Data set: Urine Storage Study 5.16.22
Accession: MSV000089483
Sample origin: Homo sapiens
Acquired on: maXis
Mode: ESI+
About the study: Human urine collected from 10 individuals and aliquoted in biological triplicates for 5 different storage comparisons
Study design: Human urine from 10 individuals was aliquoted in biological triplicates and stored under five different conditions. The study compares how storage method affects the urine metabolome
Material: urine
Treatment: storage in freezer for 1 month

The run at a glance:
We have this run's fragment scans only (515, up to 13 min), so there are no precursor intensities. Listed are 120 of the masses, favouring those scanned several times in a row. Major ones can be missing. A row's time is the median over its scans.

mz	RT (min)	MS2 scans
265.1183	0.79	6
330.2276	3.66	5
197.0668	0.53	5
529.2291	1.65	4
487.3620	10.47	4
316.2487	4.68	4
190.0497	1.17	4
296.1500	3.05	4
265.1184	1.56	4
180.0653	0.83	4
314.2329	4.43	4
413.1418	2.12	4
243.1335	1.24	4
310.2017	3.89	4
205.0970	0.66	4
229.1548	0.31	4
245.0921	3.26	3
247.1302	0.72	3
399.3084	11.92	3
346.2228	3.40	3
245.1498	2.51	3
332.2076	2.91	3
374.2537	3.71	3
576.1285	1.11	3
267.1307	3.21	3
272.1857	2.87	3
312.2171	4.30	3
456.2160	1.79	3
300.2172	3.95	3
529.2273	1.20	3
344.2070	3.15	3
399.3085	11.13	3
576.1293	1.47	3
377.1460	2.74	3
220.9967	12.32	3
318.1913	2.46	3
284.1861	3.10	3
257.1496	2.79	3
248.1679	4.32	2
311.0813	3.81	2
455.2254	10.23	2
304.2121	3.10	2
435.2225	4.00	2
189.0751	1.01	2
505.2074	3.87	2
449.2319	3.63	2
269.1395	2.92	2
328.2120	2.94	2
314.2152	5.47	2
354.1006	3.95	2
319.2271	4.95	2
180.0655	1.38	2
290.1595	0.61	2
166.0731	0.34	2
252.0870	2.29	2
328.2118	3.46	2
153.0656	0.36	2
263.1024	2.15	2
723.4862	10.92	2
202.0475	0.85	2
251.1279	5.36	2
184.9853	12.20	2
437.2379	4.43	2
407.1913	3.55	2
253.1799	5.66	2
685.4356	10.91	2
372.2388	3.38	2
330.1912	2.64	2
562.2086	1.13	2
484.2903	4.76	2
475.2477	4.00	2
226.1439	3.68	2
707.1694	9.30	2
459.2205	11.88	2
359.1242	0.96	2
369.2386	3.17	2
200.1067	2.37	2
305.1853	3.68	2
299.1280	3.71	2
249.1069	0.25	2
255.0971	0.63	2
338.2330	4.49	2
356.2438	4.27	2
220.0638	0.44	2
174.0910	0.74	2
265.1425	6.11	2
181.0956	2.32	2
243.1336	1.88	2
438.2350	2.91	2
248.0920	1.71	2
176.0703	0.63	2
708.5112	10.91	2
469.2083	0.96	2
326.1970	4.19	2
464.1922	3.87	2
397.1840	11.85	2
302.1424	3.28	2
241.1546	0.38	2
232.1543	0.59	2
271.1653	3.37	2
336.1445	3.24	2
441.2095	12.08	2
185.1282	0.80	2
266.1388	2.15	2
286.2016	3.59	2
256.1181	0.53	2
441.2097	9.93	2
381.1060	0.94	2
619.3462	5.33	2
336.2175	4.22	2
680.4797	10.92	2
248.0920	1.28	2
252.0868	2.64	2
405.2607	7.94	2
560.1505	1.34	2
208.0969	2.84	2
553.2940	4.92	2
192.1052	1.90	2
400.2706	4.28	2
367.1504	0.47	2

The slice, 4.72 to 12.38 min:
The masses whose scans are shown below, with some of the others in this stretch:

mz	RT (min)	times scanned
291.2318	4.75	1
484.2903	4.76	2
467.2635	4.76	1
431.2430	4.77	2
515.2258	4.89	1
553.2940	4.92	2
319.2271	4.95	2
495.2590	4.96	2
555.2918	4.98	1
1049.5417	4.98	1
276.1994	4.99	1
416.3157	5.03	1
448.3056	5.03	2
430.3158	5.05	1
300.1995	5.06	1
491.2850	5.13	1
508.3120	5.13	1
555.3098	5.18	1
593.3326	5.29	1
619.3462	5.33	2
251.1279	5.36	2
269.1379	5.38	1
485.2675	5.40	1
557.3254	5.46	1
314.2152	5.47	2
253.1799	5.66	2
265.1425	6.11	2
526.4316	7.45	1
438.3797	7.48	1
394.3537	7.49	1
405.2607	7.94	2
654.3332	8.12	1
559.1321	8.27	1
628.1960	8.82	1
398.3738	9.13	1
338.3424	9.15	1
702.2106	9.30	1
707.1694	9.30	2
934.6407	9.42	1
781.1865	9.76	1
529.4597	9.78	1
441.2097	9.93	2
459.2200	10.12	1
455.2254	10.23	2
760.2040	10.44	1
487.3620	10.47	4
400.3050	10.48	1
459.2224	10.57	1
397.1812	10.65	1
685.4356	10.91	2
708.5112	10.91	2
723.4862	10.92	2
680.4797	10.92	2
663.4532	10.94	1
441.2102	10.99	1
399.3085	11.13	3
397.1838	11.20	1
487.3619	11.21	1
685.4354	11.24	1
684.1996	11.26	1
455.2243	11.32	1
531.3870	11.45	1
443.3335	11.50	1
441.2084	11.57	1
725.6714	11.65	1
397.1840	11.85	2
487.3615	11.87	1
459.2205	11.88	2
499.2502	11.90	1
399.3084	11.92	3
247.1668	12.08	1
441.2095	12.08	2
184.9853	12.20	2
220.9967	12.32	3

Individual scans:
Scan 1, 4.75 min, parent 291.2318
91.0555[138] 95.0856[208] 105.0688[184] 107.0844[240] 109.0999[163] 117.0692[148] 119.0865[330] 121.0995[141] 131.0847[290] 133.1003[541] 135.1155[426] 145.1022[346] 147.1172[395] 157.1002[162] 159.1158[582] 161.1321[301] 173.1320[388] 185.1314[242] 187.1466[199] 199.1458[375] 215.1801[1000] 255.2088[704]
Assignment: Ion C19H31O2+, likely [M+H]+ of C19H30O2; structure open. Class: Steroids and steroid derivatives.
Possible structures for C19H30O2 [M+H]+ (probability):
  Androsterone, CC12CCC3C(CCC4CC(O)CCC43C)C1CCC2=O (23%)
  CC12CCC(O)CC1CCC1C3CCC(=O)CC3CCC12 (6%)
  3-Hydroxyandrostan-16-one, CC12CCC3C(CCC4CC(O)CCC43C)C1CC(=O)C2 (6%)
  CC12CCC3C(CCC4(C)C(=O)CCC34)C1CCC(O)C2 (3%)
  something else (62%)
Assigned peaks:
  m/z 95.0856 C7H11+
  m/z 105.0688 C8H9+
  m/z 107.0844 C8H11+
  m/z 117.0692 C9H9+
  m/z 131.0847 C10H11+
  m/z 133.1003 C10H13+
  m/z 147.1172 C11H15+
  m/z 157.1002 C12H13+
  m/z 159.1158 C12H15+
  m/z 161.1321 C12H17+
  m/z 173.1320 C13H17+
  m/z 215.1801 C16H23+ (loss of C3H8O2)

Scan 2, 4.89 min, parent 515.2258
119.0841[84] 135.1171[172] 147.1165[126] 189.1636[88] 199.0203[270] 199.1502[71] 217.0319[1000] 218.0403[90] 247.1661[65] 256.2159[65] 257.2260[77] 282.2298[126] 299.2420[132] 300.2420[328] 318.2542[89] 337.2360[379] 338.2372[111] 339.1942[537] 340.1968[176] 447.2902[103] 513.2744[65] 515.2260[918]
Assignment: Ion C26H36NaO9+, likely [M+Na]+ of C26H36O9; structure open.
Assigned peaks:
  m/z 135.1171 C10H15+
  m/z 147.1165 C11H15+
  m/z 189.1636 C14H21+
  m/z 199.0203 C6H8NaO6+
  m/z 217.0319 C6H10NaO7+
  m/z 247.1661 C14H24NaO2+
  m/z 257.2260 C19H29+
  m/z 515.2260 C26H36NaO9+ (precursor)

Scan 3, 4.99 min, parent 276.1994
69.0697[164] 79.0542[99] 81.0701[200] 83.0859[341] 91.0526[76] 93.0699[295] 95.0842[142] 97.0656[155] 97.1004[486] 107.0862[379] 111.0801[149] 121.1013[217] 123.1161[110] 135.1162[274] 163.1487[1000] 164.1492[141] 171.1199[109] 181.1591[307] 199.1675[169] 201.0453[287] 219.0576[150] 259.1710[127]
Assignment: By mass alone: 97.1004 C7H13+, 83.0859 C6H11+, 69.0697 C5H9+.

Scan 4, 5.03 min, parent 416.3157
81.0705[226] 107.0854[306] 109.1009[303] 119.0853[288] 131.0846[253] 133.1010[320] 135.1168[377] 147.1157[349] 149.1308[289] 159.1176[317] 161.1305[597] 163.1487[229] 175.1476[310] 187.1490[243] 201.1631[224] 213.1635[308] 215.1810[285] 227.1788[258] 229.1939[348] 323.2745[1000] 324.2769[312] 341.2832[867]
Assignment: Likely Glycolithocholic acid, CC(CCC(=O)NCC(=O)O)C1CCC2C3CCC4CC(O)CCC4(C)C3CCC12C or a close isomer (C26H43NO4, [M+H-H2O]+). Class: Steroids and steroid derivatives.
Possible structures (probability):
  Glycolithocholic acid, CC(CCC(=O)NCC(=O)O)C1CCC2C3CCC4CC(O)CCC4(C)C3CCC12C as [M+H-H2O]+ (31%)
  CC(CCC(=O)NCC(=O)O)C1CCC2C3CCC4CC=CCC4(C)C3CCC12C as [M+H]+ (in silico) (3%)
  something else (66%)
Assigned peaks:
  m/z 81.0705 C6H9+
  m/z 107.0854 C8H11+
  m/z 109.1009 C8H13+
  m/z 119.0853 C9H11+
  m/z 131.0846 C10H11+
  m/z 133.1010 C10H13+
  m/z 135.1168 C10H15+
  m/z 147.1157 C11H15+
  m/z 163.1487 C12H19+
  m/z 175.1476 C13H19+
  m/z 201.1631 C15H21+
  m/z 213.1635 C16H21+
  m/z 227.1788 C17H23+
  m/z 229.1939 C17H25+
  m/z 323.2745 C24H35+ (loss of C2H7NO3)
  m/z 341.2832 C24H37O+ (loss of C2H5NO2)

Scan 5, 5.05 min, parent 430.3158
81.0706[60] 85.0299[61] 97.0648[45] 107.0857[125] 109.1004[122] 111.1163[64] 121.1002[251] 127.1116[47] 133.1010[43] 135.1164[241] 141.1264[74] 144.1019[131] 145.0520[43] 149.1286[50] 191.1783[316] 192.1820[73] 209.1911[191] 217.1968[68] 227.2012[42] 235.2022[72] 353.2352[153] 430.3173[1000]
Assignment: Ion C23H44NO6+, likely [M+H]+ of C23H43NO6; structure open. Class: Fatty Acyls.
Assigned peaks:
  m/z 81.0706 C6H9+
  m/z 97.0648 C6H9O+
  m/z 107.0857 C8H11+
  m/z 109.1004 C8H13+
  m/z 111.1163 C8H15+
  m/z 121.1002 C9H13+
  m/z 127.1116 C8H15O+
  m/z 133.1010 C10H13+
  m/z 135.1164 C10H15+
  m/z 141.1264 C9H17O+
  m/z 144.1019 C7H14NO2+
  m/z 145.0520 C9H7NO+•
  m/z 191.1783 C14H23+
  m/z 227.2012 C14H27O2+
  m/z 430.3173 C23H44NO6+ (precursor)

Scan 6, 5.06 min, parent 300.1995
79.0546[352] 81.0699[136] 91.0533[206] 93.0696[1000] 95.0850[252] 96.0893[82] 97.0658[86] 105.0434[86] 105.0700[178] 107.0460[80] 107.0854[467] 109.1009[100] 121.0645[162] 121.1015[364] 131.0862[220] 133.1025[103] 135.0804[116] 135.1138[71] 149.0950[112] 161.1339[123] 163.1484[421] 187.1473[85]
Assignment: Tentative composition C16H30NO2S+.
Assigned peaks:
  m/z 79.0546 C6H7+
  m/z 81.0699 C6H9+
  m/z 91.0533 C7H7+
  m/z 93.0696 C7H9+
  m/z 95.0850 C7H11+
  m/z 105.0700 C8H9+
  m/z 107.0854 C8H11+
  m/z 109.1009 C8H13+
  m/z 121.0645 C8H9O+
  m/z 121.1015 C9H13+
  m/z 131.0862 C10H11+
  m/z 135.0804 C9H11O+
  m/z 149.0950 C10H13O+
  m/z 163.1484 C12H19+
  m/z 187.1473 C14H19+

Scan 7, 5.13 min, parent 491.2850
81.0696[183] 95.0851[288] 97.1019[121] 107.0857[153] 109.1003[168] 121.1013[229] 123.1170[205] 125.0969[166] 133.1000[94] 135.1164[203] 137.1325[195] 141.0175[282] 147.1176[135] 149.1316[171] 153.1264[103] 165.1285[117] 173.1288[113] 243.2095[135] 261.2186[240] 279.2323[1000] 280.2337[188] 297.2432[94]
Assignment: Ion C24H43O10+, likely [M+H]+ of C24H42O10; structure open. Class: Fatty Acyls.
Possible structures for C24H42O10 [M+H]+ (probability):
  9-Hydroxy-10-O-glucuronoside-12Z-octadecenoate, CCCCCC=CCC(OC1OC(C(=O)O)C(O)C(O)C1O)C(O)CCCCCCCC(=O)O (10%)
  12-Hydroxy-13-O-glucuronoside-octadec-9Z-enoate, CCCCCC(O)C(CC=CCCCCCCCC(=O)O)OC1OC(C(=O)O)C(O)C(O)C1O (8%)
  12-O-Glucuronoside-13-hydroxyoctadec-9Z-enoate, CCCCCC(OC1OC(C(=O)O)C(O)C(O)C1O)C(O)CC=CCCCCCCCC(=O)O (8%)
  something else (74%)
Assigned peaks:
  m/z 81.0696 C6H9+
  m/z 95.0851 C7H11+
  m/z 97.1019 C7H13+
  m/z 107.0857 C8H11+
  m/z 109.1003 C8H13+
  m/z 121.1013 C9H13+
  m/z 123.1170 C9H15+
  m/z 133.1000 C10H13+
  m/z 135.1164 C10H15+
  m/z 137.1325 C10H17+
  m/z 141.0175 C6H5O4+
  m/z 147.1176 C11H15+
  m/z 149.1316 C11H17+
  m/z 153.1264 C10H17O+
  m/z 243.2095 C18H27+
  m/z 279.2323 C18H31O2+
  m/z 297.2432 C18H33O3+

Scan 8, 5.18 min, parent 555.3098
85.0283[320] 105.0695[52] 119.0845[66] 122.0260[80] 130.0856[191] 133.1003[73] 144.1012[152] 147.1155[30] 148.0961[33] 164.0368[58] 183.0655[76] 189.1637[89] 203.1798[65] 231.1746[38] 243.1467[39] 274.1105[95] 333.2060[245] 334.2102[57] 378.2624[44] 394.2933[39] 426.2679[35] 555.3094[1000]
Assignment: Tentative formulas, best first: C28H47N2O7S+, score 0.20. Losses from the precursor: C5H7NO3 to 426.2679. By mass alone: 148.0961 C6H14NO3+, 133.1003 C10H13+, 119.0845 C9H11+, 105.0695 C8H9+, 85.0283 C4H5O2+.

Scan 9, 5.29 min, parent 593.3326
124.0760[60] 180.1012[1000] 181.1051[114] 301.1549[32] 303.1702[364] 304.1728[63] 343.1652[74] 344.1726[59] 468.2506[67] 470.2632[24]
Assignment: [M+H]+ of C33H44N4O6; best candidate, uncertain: Urobilinogen, CCC1=C(C)C(Cc2[nH]c(Cc3[nH]c(CC4NC(=O)C(C)=C4CC)c(C)c3CCC(=O)O)c(CCC(=O)O)c2C)NC1=O. Class: Tetrapyrroles and derivatives.
Possible structures for C33H44N4O6 [M+H]+ (probability):
  Urobilinogen, CCC1=C(C)C(Cc2[nH]c(Cc3[nH]c(CC4NC(=O)C(C)=C4CC)c(C)c3CCC(=O)O)c(CCC(=O)O)c2C)NC1=O (65%)
  CCC1=C(C)C(Cc2[nH]c(Cc3[nH]c(CC4NC(=O)C(CC)=C4C)c(C)c3CCC(=O)O)c(CCC(=O)O)c2C)NC1=O (6%)
  something else (29%)
Assigned peaks:
  m/z 124.0760 C7H10NO+
  m/z 180.1012 C10H14NO2+
  m/z 303.1702 C17H23N2O3+
  m/z 343.1652 C19H23N2O4+

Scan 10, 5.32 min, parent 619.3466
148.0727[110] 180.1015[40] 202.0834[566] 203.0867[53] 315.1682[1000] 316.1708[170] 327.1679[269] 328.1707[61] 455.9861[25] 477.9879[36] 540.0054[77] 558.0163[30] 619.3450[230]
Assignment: [M+Na]+ of C33H48N4O6, probably Stercobilinogen, CCC1C(=O)NC(Cc2[nH]c(Cc3[nH]c(CC4NC(=O)C(C)C4CC)c(C)c3CCC(=O)O)c(CCC(=O)O)c2C)C1C.
Possible structures for C33H48N4O6 [M+Na]+ (probability):
  Stercobilinogen, CCC1C(=O)NC(Cc2[nH]c(Cc3[nH]c(CC4NC(=O)C(C)C4CC)c(C)c3CCC(=O)O)c(CCC(=O)O)c2C)C1C (71%)
  something else (29%)
Assigned peaks:
  m/z 148.0727 C7H11NNaO+
  m/z 202.0834 C10H13NNaO2+
  m/z 327.1679 C17H24N2NaO3+
  m/z 619.3450 C33H48N4NaO6+ (precursor)

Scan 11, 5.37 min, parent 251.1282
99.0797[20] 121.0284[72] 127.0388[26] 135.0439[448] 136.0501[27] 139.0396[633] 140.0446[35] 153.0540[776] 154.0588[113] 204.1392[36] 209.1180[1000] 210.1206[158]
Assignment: Ion C14H19O4+, likely [M+H]+ of C14H18O4; structure open.
Assigned peaks:
  m/z 121.0284 C7H5O2+
  m/z 135.0439 C8H7O2+
  m/z 139.0396 C7H7O3+
  m/z 153.0540 C8H9O3+ (loss of C6H10O)
  m/z 209.1180 C12H17O3+ (loss of C2H2O)

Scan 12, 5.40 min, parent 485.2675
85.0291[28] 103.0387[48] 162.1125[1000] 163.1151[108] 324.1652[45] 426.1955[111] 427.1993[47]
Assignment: Tentative formulas, best first: C24H41N2O6S+, score 0.10. By mass alone: 162.1125 C7H16NO3+.

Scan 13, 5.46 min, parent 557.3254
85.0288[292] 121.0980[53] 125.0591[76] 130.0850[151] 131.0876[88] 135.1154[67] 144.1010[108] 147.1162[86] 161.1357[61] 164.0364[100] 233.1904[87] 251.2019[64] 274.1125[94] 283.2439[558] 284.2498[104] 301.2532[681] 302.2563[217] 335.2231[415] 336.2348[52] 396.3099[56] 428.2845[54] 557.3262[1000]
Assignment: By mass alone: 147.1162 C11H15+, 85.0288 C4H5O2+.

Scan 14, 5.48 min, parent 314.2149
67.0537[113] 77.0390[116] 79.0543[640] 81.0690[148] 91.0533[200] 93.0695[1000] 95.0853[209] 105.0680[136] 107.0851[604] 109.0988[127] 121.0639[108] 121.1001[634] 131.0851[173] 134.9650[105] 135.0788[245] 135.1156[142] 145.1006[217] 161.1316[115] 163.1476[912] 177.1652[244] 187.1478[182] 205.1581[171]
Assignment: Tentative composition C17H32NO2S+.
Assigned peaks:
  m/z 67.0537 C5H7+
  m/z 77.0390 C6H5+
  m/z 79.0543 C6H7+
  m/z 81.0690 C6H9+
  m/z 91.0533 C7H7+
  m/z 93.0695 C7H9+
  m/z 95.0853 C7H11+
  m/z 107.0851 C8H11+
  m/z 121.0639 C8H9O+
  m/z 121.1001 C9H13+
  m/z 131.0851 C10H11+
  m/z 135.1156 C10H15+
  m/z 145.1006 C11H13+
  m/z 161.1316 C12H17+
  m/z 163.1476 C12H19+
  m/z 187.1478 C14H19+
  m/z 205.1581 C14H21O+

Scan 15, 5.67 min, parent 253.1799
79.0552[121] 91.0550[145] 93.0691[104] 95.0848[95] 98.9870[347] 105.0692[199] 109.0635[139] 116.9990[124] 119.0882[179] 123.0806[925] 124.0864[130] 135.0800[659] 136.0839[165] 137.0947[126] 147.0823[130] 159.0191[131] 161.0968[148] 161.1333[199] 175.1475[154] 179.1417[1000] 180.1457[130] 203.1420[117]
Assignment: Ion C15H25O3+, likely [M+H]+ of C15H24O3; structure open. A better scan would help confirm this.
Assigned peaks:
  m/z 91.0550 C7H7+
  m/z 93.0691 C7H9+
  m/z 95.0848 C7H11+
  m/z 105.0692 C8H9+
  m/z 123.0806 C8H11O+
  m/z 135.0800 C9H11O+
  m/z 175.1475 C13H19+ (loss of C2H6O3)
  m/z 179.1417 C12H19O+ (loss of C3H6O2)
  m/z 203.1420 C14H19O+

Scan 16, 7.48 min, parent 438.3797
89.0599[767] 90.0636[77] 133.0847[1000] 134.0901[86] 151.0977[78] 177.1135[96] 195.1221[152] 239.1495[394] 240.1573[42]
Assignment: Ion C23H52NO6+, likely [M+NH4]+ of C23H48O6; structure open. Class: Organooxygen compounds. A better scan would help confirm this.
Possible structures for C23H48O6 [M+NH4]+ (probability):
  2-[2-[2-[2-(2-tridecoxyethoxy)ethoxy]ethoxy]ethoxy]ethanol, CCCCCCCCCCCCCOCCOCCOCCOCCOCCO (17%)
  CCCCCCCCCCCC(C)OCCOCCOCCOCCOCCO (in silico) (9%)
  something else (74%)
Assigned peaks:
  m/z 195.1221 C8H19O5+
  m/z 239.1495 C10H23O6+

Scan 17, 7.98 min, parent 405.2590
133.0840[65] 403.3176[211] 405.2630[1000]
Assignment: Tentative composition C22H38NaO5+. A better scan would help confirm this.

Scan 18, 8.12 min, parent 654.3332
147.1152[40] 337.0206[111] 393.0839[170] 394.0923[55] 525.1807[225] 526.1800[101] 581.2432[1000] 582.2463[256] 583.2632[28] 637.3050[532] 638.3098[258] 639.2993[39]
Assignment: Tentative composition C33H54NO8P2+. This spectrum alone may not be enough to confirm it.
Possible structures for C33H50O8P2 [M+NH4]+ (probability):
  CC(C)(C)c1ccc(OP2(=O)OCC3(CO2)COP(=O)(Oc2ccc(C(C)(C)C)cc2C(C)(C)C)OC3)c(C(C)(C)C)c1 (30%)
  something else (70%)
Assigned peaks:
  m/z 393.0839 C15H23O8P2+
  m/z 525.1807 C25H35O8P2+
  m/z 581.2432 C29H43O8P2+ (loss of C4H11N)
  m/z 637.3050 C33H51O8P2+ (loss of NH3)

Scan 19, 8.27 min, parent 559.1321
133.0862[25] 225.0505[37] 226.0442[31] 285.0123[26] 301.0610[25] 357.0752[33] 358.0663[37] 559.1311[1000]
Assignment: Likely siloxane background ion. A better scan would help confirm this.

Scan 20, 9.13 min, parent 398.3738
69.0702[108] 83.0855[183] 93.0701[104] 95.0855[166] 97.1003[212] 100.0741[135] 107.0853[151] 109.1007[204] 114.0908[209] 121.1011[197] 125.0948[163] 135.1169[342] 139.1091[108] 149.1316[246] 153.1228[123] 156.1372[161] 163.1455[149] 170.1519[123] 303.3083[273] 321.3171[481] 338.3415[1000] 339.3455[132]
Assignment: By mass alone: 149.1316 C11H17+, 135.1169 C10H15+, 121.1011 C9H13+, 109.1007 C8H13+, 107.0853 C8H11+, 97.1003 C7H13+, 95.0855 C7H11+, 93.0701 C7H9+, 83.0855 C6H11+, 69.0702 C5H9+.

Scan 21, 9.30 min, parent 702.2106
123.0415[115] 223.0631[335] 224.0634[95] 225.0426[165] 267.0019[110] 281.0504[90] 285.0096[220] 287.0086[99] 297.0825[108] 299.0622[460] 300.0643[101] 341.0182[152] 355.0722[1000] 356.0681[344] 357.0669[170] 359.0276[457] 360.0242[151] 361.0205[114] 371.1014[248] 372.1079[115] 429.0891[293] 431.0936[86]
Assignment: Likely siloxane background ion.

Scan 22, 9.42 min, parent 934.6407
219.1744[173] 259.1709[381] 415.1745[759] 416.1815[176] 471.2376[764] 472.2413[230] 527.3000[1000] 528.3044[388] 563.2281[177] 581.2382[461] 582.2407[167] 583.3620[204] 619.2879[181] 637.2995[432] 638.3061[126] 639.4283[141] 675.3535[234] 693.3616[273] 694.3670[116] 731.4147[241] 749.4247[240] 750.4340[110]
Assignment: [M+NH4]+ of C56H84O10; best candidate, uncertain: CC(C)(C)c1cc(CCC(=O)OCC(CO)(COC(=O)CCc2cc(C(C)(C)C)c(O)c(C(C)(C)C)c2)COC(=O)CCc2cc(C(C)(C)C)c(O)c(C(C)(C)C)c2)cc(C(C)(C)C)c1O. A better scan would help confirm this.
Possible structures for C56H84O10 [M+NH4]+ (probability):
  CC(C)(C)c1cc(CCC(=O)OCC(CO)(COC(=O)CCc2cc(C(C)(C)C)c(O)c(C(C)(C)C)c2)COC(=O)CCc2cc(C(C)(C)C)c(O)c(C(C)(C)C)c2)cc(C(C)(C)C)c1O (64%)
  something else (36%)
Assigned peaks:
  m/z 219.1744 C15H23O+
  m/z 415.1745 C23H27O7+
  m/z 416.1815 C23H28O7+•
  m/z 471.2376 C27H35O7+
  m/z 527.3000 C31H43O7+
  m/z 581.2382 C32H37O10+
  m/z 583.3620 C35H51O7+
  m/z 637.2995 C36H45O10+
  m/z 638.3061 C36H46O10+•
  m/z 639.4283 C42H57NO4+•
  m/z 693.3616 C40H53O10+
  m/z 749.4247 C44H61O10+
  m/z 750.4340 C44H62O10+•

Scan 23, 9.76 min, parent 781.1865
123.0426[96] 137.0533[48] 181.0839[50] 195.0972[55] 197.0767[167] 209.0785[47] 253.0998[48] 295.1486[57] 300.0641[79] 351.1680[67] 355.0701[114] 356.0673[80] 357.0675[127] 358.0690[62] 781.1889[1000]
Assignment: Likely siloxane background ion. A better scan would help confirm this.

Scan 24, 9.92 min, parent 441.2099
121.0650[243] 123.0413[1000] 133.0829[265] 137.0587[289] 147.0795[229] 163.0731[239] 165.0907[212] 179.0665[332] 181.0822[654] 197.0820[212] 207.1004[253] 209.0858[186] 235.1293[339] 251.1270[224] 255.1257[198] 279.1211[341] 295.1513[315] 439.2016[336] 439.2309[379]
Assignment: Losses from the precursor: C6H10O4 to 295.1513. By mass alone: 121.0650 C8H9O+.

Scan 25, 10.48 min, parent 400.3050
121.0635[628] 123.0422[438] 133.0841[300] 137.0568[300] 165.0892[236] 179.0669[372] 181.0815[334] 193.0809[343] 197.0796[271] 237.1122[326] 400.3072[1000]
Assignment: Tentative composition C22H42NO5+. A better scan would help confirm this.

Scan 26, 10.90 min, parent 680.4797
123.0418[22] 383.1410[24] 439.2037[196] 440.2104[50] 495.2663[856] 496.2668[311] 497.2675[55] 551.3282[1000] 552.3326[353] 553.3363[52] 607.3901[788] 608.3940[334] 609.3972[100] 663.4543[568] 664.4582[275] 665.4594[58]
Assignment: [M+NH4]+ of C42H63O4P, probably Tris(2,4-di-tert-butylphenyl)phosphate, CC(C)(C)c1ccc(OP(=O)(Oc2ccc(C(C)(C)C)cc2C(C)(C)C)Oc2ccc(C(C)(C)C)cc2C(C)(C)C)c(C(C)(C)C)c1. Class: Organic phosphoric acids and derivatives.
Possible structures for C42H63O4P [M+NH4]+ (probability):
  Tris(2,4-di-tert-butylphenyl)phosphate, CC(C)(C)c1ccc(OP(=O)(Oc2ccc(C(C)(C)C)cc2C(C)(C)C)Oc2ccc(C(C)(C)C)cc2C(C)(C)C)c(C(C)(C)C)c1 (80%)
  something else (20%)
Assigned peaks:
  m/z 439.2037 C26H32O4P+
  m/z 495.2663 C30H40O4P+
  m/z 551.3282 C34H48O4P+
  m/z 607.3901 C38H56O4P+ (loss of C4H11N)
  m/z 663.4543 C42H64O4P+ (loss of NH3)

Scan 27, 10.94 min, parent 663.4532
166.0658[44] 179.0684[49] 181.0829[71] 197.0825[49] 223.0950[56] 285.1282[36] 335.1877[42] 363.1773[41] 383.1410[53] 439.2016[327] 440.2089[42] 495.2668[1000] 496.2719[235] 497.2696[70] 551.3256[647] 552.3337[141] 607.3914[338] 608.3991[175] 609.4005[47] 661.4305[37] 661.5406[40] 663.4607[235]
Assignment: Elutes with scan 26, and together they fit one molecule, C42H63O4P, as [M+NH4]+ there and [M+H]+ here. [M+H]+ of Tris(2,4-di-tert-butylphenyl)phosphate (C42H63O4P); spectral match. CC(C)(C)c1ccc(OP(=O)(Oc2ccc(C(C)(C)C)cc2C(C)(C)C)Oc2ccc(C(C)(C)C)cc2C(C)(C)C)c(C(C)(C)C)c1. Class: Organic acids and derivatives > Organic phosphoric acids and derivatives.
Assigned peaks:
  m/z 383.1410 C22H24O4P+
  m/z 439.2016 C26H32O4P+
  m/z 495.2668 C30H40O4P+
  m/z 551.3256 C34H48O4P+
  m/z 552.3337 C34H49O4P+•
  m/z 607.3914 C38H56O4P+ (loss of C4H8)
  m/z 608.3991 C38H57O4P+•

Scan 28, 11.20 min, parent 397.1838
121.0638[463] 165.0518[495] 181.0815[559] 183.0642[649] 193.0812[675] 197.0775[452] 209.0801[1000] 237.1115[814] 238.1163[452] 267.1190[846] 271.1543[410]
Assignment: Tentative composition C18H30NaO8+. A better scan would help confirm this.
Possible structures for C18H30O8 [M+Na]+ (probability):
  tetraethyl hexane-1,1,6,6-tetracarboxylate, CCOC(=O)C(CCCCC(C(=O)OCC)C(=O)OCC)C(=O)OCC (27%)
  something else (73%)
Assigned peaks:
  m/z 121.0638 C8H9O+
  m/z 165.0518 C7H10NaO3+
  m/z 183.0642 C9H11O4+
  m/z 197.0775 C8H14NaO4+
  m/z 209.0801 C11H13O4+
  m/z 237.1115 C13H17O4+
  m/z 267.1190 C12H20NaO5+
  m/z 271.1543 C14H23O5+

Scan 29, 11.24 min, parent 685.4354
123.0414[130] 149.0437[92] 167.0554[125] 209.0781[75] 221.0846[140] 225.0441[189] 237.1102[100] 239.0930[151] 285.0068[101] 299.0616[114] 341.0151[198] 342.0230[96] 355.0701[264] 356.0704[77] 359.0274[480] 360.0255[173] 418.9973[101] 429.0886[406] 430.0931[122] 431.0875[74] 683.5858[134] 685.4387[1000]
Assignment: Likely siloxane background ion. A better scan would help confirm this.

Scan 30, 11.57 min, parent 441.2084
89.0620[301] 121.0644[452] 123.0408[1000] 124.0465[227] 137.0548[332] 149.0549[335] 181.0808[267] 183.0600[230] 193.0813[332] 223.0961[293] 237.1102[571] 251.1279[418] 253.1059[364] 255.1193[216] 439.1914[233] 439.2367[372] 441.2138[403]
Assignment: Ion C20H34NaO9+, likely [M+Na]+ of C20H34O9; structure open. A better scan would help confirm this.
Assigned peaks:
  m/z 121.0644 C8H9O+
  m/z 123.0408 C5H8NaO2+
  m/z 223.0961 C12H15O4+
  m/z 237.1102 C11H18NaO4+
  m/z 251.1279 C14H19O4+
  m/z 253.1059 C13H17O5+
  m/z 255.1193 C11H20NaO5+
  m/z 441.2138 C20H34NaO9+ (precursor)

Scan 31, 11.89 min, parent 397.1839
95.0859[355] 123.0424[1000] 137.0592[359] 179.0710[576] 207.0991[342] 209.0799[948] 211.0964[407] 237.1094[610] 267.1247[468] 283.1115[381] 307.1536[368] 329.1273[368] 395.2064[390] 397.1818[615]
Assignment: Ion C18H30NaO8+, likely [M+Na]+ of C18H30O8; structure open.
Assigned peaks:
  m/z 95.0859 C7H11+
  m/z 123.0424 C5H8NaO2+
  m/z 137.0592 C8H9O2+
  m/z 207.0991 C10H16NaO3+
  m/z 209.0799 C11H13O4+
  m/z 211.0964 C11H15O4+
  m/z 237.1094 C11H18NaO4+
  m/z 307.1536 C17H23O5+
  m/z 397.1818 C18H30NaO8+ (precursor)

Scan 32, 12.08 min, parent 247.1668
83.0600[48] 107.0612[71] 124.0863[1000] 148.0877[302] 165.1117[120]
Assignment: Tentative composition C12H19N6+.
Assigned peaks:
  m/z 83.0600 C4H7N2+
  m/z 124.0863 C6H10N3+

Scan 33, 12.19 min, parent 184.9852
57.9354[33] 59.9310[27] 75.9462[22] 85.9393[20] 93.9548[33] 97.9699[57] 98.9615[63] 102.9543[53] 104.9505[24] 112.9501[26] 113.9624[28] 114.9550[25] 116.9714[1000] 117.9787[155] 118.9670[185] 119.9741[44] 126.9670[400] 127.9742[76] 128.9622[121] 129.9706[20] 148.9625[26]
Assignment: Likely inorganic or metal-containing ion.

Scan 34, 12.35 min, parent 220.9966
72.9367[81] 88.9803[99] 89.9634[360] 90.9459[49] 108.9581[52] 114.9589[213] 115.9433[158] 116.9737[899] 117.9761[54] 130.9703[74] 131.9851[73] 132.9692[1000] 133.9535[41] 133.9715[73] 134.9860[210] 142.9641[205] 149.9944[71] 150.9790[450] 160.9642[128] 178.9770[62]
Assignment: Likely inorganic or metal-containing ion.

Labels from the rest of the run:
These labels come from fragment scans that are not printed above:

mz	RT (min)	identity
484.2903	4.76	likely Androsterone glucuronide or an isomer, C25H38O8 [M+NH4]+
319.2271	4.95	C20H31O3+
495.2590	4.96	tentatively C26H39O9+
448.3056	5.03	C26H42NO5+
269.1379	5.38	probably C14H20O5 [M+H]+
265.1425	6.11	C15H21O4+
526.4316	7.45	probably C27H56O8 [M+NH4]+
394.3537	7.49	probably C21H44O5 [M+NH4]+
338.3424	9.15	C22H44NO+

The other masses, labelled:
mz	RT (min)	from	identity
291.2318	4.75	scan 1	probably C19H30O2 [M+H]+
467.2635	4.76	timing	probably [M+H]+ of the molecule that gives 484.2903 (likely Androsterone glucuronide or an isomer)
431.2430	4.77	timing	probably [M+H-2H2O]+ of the molecule that gives 484.2903 (likely Androsterone glucuronide or an isomer)
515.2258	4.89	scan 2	probably C26H36O9 [M+Na]+
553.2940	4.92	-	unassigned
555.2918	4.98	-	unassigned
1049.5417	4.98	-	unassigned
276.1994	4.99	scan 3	unassigned
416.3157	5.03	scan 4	likely Glycolithocholic acid or an isomer, C26H43NO4 [M+H-H2O]+
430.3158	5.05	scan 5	probably C23H43NO6 [M+H]+
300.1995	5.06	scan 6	tentatively C16H30NO2S+
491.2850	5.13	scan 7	probably C24H42O10 [M+H]+
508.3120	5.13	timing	probably [M+NH4]+ of the molecule that gives 491.2850 (C24H42O10)
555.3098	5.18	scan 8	unassigned
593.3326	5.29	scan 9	tentatively Urobilinogen, C33H44N4O6 [M+H]+
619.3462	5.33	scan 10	likely Stercobilinogen, C33H48N4O6 [M+Na]+
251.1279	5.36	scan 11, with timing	probably [M+H-H2O]+ of the molecule that gives 269.1379 (C14H20O5)
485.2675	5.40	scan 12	unassigned
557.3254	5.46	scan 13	unassigned
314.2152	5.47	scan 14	tentatively C17H32NO2S+
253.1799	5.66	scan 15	probably C15H24O3 [M+H]+
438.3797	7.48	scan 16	probably C23H48O6 [M+NH4]+
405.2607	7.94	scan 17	tentatively C22H38NaO5+
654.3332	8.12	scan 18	tentatively C33H54NO8P2+
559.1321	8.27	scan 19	probably a siloxane background ion
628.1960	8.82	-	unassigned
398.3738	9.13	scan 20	unassigned
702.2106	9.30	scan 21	probably a siloxane background ion
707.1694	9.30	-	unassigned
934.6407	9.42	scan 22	tentatively CC(C)(C)c1cc(CCC(=O)OCC(CO)(COC(=O)CCc2cc(C(C)(C)C)c(O)c(C(C)(C)C)c2)COC(=O)CCc2cc(C(C)(C)C)c(O)c(C(C)(C)C)c2)cc(C(C)(C)C)c1O, C56H84O10 [M+NH4]+, usually a lab contaminant
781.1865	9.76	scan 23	probably a siloxane background ion
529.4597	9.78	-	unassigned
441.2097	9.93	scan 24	unassigned
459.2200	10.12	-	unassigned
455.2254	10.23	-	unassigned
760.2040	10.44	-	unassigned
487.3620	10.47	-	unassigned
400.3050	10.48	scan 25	tentatively C22H42NO5+
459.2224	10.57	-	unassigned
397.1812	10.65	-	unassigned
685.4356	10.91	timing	probably [M+Na]+ of the molecule that gives 663.4532 (putatively Tris(2,4-di-tert-butylphenyl)phosphate), usually a lab contaminant
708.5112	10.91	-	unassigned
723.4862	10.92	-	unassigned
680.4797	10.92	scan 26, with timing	probably [M+NH4]+ of the molecule that gives 663.4532 (putatively Tris(2,4-di-tert-butylphenyl)phosphate), usually a lab contaminant
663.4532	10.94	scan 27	putatively Tris(2,4-di-tert-butylphenyl)phosphate, C42H63O4P [M+H]+, usually a lab contaminant
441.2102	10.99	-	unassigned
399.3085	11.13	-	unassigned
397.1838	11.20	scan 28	tentatively C18H30NaO8+
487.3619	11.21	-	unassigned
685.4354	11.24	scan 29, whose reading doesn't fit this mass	unassigned
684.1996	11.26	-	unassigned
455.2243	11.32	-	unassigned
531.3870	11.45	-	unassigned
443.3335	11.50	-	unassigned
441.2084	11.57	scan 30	probably C20H34O9 [M+Na]+
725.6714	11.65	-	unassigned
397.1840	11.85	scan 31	probably C18H30O8 [M+Na]+
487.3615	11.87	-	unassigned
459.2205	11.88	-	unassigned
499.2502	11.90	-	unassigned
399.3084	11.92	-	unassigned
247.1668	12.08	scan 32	tentatively C12H19N6+
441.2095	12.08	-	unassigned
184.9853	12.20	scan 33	probably an inorganic or metal-containing ion
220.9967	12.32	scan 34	probably an inorganic or metal-containing ion

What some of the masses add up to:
- At 4.76 min, 3 masses probably come from one molecule, likely Androsterone glucuronide or an isomer (C25H38O8): 484.2903 [M+NH4]+, 467.2635 [M+H]+ and 431.2430 [M+H-2H2O]+.
- At 5.13 min, 2 masses probably come from one molecule, C24H42O10: 491.2850 [M+H]+ and 508.3120 [M+NH4]+.
- At 5.38 min, 2 masses probably come from one molecule, C14H20O5: 269.1379 [M+H]+ and 251.1279 [M+H-H2O]+.
- At 10.94 min, 3 masses probably come from one molecule, putatively Tris(2,4-di-tert-butylphenyl)phosphate (C42H63O4P), usually a lab contaminant: 663.4532 [M+H]+, 685.4356 [M+Na]+ and 680.4797 [M+NH4]+.